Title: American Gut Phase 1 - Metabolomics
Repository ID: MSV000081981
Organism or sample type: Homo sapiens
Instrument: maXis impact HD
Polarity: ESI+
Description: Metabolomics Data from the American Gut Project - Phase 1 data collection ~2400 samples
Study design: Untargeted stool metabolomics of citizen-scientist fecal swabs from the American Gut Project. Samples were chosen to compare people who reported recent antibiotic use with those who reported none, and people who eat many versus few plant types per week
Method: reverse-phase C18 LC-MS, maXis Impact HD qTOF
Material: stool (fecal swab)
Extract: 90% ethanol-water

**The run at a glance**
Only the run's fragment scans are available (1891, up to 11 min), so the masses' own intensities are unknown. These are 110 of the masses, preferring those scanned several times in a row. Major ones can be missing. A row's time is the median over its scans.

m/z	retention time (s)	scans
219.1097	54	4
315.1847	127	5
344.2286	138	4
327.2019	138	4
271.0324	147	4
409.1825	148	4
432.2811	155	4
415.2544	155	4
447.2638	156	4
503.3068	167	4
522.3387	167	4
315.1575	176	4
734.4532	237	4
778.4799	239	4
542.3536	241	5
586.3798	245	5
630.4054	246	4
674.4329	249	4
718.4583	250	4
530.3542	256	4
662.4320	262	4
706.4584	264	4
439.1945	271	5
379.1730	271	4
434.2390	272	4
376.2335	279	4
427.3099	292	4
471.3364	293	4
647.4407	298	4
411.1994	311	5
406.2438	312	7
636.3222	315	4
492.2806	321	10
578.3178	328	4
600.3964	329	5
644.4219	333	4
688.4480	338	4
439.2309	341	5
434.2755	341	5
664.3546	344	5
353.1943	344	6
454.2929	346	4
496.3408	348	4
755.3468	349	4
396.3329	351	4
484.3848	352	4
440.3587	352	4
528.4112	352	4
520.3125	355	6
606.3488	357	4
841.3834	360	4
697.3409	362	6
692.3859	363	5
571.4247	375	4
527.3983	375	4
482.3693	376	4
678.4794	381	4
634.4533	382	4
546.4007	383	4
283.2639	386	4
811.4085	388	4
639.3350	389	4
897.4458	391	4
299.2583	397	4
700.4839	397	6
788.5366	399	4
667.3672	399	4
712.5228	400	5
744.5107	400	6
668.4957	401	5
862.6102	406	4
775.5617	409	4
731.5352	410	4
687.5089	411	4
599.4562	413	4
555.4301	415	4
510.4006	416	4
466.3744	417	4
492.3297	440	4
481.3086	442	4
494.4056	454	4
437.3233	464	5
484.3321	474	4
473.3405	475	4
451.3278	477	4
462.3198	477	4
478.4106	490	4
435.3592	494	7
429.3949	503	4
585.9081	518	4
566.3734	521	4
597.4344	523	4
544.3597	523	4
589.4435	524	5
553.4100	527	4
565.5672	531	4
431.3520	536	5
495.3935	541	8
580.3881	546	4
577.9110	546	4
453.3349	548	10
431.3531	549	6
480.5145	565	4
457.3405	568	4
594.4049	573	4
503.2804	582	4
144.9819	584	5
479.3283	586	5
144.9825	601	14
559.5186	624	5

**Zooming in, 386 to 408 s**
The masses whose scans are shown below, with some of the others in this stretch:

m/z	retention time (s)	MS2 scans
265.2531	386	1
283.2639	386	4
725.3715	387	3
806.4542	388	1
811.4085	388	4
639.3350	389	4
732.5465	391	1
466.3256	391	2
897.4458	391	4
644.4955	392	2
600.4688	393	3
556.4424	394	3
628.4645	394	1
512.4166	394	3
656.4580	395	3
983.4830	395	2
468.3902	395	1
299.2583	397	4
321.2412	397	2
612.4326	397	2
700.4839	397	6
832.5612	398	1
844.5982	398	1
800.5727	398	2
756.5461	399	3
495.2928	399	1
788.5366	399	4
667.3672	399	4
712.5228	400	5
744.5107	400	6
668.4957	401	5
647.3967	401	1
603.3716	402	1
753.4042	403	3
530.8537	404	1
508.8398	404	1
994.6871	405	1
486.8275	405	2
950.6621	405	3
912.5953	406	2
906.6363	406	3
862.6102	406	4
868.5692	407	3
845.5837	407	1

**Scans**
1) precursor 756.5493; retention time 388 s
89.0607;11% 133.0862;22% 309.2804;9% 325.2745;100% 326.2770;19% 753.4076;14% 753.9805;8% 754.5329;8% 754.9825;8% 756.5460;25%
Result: Best ion formula, uncertain: C38H78NO13+. A better scan would help confirm this.
Chance of each structure for C38H74O13 [M+NH4]+: CCCCCCC(O)CC=CCCCCCCCC(=O)OCCOCCOCCOCCOCCOCCOCCOCCOCCOCCO (in silico) (0.11); none of these (0.89)
Assigned peaks: 756.5460 C38H78NO13+ (precursor); 325.2745 C20H37O3+

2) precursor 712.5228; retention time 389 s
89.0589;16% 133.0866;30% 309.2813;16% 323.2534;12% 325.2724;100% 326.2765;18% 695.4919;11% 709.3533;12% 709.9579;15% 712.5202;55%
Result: Best ion formula, uncertain: C36H74NO12+. A better scan would help confirm this.
Chance of each structure for C36H70O12 [M+NH4]+: CCCCCCC(O)CC=CCCCCCCCC(=O)OCCOCCOCCOCCOCCOCCOCCOCCOCCO (in silico) (0.10); none of these (0.90)
Assigned peaks: 712.5202 C36H74NO12+ (precursor); 695.4919 C36H71O12+ (NH3 lost); 325.2724 C20H37O3+; 89.0589 C4H9O2+

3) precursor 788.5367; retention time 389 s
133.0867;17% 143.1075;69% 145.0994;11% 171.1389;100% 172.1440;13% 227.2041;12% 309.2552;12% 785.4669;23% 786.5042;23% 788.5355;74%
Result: Best ion formula, uncertain: C38H78NO15+. A better scan would help confirm this.

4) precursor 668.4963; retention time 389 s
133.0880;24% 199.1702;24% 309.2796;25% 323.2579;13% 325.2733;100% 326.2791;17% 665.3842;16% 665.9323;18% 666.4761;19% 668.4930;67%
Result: Unassigned.

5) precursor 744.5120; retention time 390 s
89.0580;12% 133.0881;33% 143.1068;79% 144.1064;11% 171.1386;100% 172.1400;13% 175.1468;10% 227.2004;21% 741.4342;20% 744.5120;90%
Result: Best ion formula, uncertain: C36H74NO14+.
Assigned peaks: 744.5120 C36H74NO14+ (precursor); 227.2004 C14H27O2+; 175.1468 C13H19+; 171.1386 C10H19O2+; 143.1068 C8H15O2+

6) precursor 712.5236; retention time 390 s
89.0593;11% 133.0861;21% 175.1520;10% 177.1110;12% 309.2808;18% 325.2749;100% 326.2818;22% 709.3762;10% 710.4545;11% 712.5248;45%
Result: Fragments with one fitting formula: 89.0593 C4H9O2+.

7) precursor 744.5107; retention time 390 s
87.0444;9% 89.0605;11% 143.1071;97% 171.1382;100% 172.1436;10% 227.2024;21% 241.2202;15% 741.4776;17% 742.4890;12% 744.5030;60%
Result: Fragments with one fitting formula: 171.1382 C10H19O2+, 143.1071 C8H15O2+, 89.0605 C4H9O2+, 87.0444 C4H7O2+.

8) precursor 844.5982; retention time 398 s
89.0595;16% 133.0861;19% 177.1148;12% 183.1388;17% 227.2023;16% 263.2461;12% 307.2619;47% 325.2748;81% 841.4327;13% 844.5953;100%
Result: Fragments with one fitting formula: 89.0595 C4H9O2+.

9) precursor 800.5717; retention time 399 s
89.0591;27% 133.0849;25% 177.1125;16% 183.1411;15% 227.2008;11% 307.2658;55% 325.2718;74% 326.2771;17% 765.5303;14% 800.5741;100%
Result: Best ion formula, uncertain: C48H79O9+. The selected precursor is its M+1 isotope peak.

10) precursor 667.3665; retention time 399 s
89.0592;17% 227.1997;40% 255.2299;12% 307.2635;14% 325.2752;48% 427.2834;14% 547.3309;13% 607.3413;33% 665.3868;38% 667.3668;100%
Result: Fragments with one fitting formula: 89.0592 C4H9O2+.

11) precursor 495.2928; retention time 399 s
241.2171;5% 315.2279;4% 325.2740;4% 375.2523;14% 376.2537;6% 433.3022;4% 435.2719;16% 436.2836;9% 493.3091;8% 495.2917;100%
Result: Best ion formula, uncertain: C25H44NaO8+.
Assigned peaks: 495.2917 C25H44NaO8+ (precursor); 436.2836 C25H40O6+•; 435.2719 C23H40NaO6+ (C2H4O2 lost); 375.2523 C23H35O4+; 325.2740 C20H37O3+ (C5H7NaO5 lost); 315.2279 C19H32NaO2+ (C6H12O6 lost); 241.2171 C15H29O2+

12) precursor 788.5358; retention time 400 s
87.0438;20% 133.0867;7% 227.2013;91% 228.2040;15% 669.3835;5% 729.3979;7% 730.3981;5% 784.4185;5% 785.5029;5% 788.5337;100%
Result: Fragments with one fitting formula: 87.0438 C4H7O2+.

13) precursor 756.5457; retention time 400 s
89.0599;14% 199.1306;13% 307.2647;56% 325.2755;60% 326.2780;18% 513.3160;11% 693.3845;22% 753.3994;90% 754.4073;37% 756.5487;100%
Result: Best ion formula, uncertain: C38H78NO13+.

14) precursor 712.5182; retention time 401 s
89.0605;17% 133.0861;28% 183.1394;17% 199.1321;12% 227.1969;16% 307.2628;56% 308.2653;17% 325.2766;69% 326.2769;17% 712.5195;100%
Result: Best ion formula, uncertain: C36H74NO12+. A better scan would help confirm this.
Assigned peaks: 712.5195 C36H74NO12+ (precursor); 325.2766 C23H35N+•; 307.2628 C20H35O2+; 199.1321 C11H19O3+; 89.0605 C4H9O2+

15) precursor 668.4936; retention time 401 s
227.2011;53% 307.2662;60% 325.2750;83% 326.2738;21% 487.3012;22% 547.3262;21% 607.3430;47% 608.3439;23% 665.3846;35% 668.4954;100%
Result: Best ion formula, uncertain: C34H70NO11+. The call may need more than this one scan.

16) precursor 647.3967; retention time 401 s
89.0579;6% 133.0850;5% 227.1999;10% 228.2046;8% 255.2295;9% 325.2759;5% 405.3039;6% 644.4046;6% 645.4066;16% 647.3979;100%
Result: Not annotated.

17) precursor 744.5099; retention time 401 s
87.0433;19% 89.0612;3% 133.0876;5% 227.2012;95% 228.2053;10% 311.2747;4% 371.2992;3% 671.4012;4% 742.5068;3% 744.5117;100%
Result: [M+NH4]+ of C36H70O14; a weak lead is CCCCCCCCCCCC(=O)OCCOCCOCCOCCOCCOCCOCCOCCOCCOCCOCCOC(C)=O or something close to it. A better scan would help confirm this.
Assigned peaks: 744.5117 C36H74NO14+ (precursor); 227.2012 C14H27O2+; 87.0433 C4H7O2+

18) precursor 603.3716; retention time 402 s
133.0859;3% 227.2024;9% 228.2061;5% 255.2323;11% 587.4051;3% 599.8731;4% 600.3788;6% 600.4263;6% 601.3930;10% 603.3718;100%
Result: Best ion formula, uncertain: C29H56NaO11+. Another ion of the same compound would help confirm this.

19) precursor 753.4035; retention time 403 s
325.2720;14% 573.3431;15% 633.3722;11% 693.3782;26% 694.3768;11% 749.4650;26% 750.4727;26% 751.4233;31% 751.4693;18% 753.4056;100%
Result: Losses from the precursor: C2H4O2 to 693.3782.

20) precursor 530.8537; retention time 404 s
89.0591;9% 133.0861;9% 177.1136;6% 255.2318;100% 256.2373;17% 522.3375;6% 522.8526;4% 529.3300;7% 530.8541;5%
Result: Fragments with one fitting formula: 89.0591 C4H9O2+.

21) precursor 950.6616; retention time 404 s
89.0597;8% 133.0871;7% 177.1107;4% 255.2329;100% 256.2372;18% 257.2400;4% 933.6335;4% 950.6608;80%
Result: Likely CCCCCCCCCCCCCC(=O)OCCOCCOCCOCCOCCOCCOCCOCCOCCOCCOCCOCCOCCOCCOCCOCCO or a close isomer (C46H92O18, [M+NH4]+). Likely class: Fatty Acyls.
Assigned peaks: 950.6608 C46H96NO18+ (precursor); 255.2329 C16H31O2+; 89.0597 C4H9O2+

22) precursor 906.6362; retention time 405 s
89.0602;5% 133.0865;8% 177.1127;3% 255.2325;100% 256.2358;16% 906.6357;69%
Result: Likely CCCCCCCCCCCCCC(=O)OCCOCCOCCOCCOCCOCCOCCOCCOCCOCCOCCOCCOCCOCCOCCO or a close isomer (C44H88O17, [M+NH4]+). Likely class: Fatty Acyls.
Assigned peaks: 906.6357 C44H92NO17+ (precursor); 255.2325 C16H31O2+; 89.0602 C4H9O2+

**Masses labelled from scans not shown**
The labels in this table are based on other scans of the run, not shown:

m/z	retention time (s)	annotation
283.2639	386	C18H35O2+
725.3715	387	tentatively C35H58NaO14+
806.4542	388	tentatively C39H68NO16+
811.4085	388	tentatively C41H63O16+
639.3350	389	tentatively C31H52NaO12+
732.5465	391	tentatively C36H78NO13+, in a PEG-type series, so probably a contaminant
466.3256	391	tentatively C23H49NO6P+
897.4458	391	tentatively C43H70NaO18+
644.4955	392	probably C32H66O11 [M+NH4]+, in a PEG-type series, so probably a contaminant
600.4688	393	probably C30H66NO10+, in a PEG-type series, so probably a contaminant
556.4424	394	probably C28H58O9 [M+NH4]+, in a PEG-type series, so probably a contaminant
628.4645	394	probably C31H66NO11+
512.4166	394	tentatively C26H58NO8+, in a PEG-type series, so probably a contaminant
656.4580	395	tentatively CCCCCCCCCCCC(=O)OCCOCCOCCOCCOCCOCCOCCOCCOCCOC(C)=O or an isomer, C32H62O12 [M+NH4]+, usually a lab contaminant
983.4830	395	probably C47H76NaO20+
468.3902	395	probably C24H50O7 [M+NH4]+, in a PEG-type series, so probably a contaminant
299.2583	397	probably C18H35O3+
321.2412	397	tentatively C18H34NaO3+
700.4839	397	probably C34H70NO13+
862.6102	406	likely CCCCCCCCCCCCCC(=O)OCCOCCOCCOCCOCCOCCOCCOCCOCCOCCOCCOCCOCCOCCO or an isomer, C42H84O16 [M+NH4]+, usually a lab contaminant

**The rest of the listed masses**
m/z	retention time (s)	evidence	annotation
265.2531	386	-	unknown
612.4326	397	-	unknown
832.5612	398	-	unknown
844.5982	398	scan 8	unknown
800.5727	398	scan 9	perhaps an isotope peak of C48H79O9+
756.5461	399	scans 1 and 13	tentatively C38H78NO13+
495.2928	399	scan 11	tentatively C25H44NaO8+
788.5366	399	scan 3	tentatively C38H78NO15+
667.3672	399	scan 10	unknown
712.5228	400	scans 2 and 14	tentatively C36H74NO12+
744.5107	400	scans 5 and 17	tentatively CCCCCCCCCCCC(=O)OCCOCCOCCOCCOCCOCCOCCOCCOCCOCCOCCOC(C)=O or an isomer, C36H70O14 [M+NH4]+, usually a lab contaminant
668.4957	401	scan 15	tentatively C34H70NO11+
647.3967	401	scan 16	unknown
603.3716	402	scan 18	tentatively C29H56NaO11+
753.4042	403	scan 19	unknown
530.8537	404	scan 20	unknown
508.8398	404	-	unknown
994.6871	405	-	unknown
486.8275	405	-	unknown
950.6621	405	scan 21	likely CCCCCCCCCCCCCC(=O)OCCOCCOCCOCCOCCOCCOCCOCCOCCOCCOCCOCCOCCOCCOCCOCCO or an isomer, C46H92O18 [M+NH4]+, usually a lab contaminant
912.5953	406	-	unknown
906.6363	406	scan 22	likely CCCCCCCCCCCCCC(=O)OCCOCCOCCOCCOCCOCCOCCOCCOCCOCCOCCOCCOCCOCCOCCO or an isomer, C44H88O17 [M+NH4]+, usually a lab contaminant
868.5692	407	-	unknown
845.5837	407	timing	probably [M+H]+ of the molecule that gives 862.6102 (C42H84O16), usually a lab contaminant

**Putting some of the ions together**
- At 406 s, 2 masses probably come from one molecule, likely CCCCCCCCCCCCCC(=O)OCCOCCOCCOCCOCCOCCOCCOCCOCCOCCOCCOCCOCCOCCO or an isomer (C42H84O16), usually a lab contaminant: 862.6102 [M+NH4]+ and 845.5837 [M+H]+.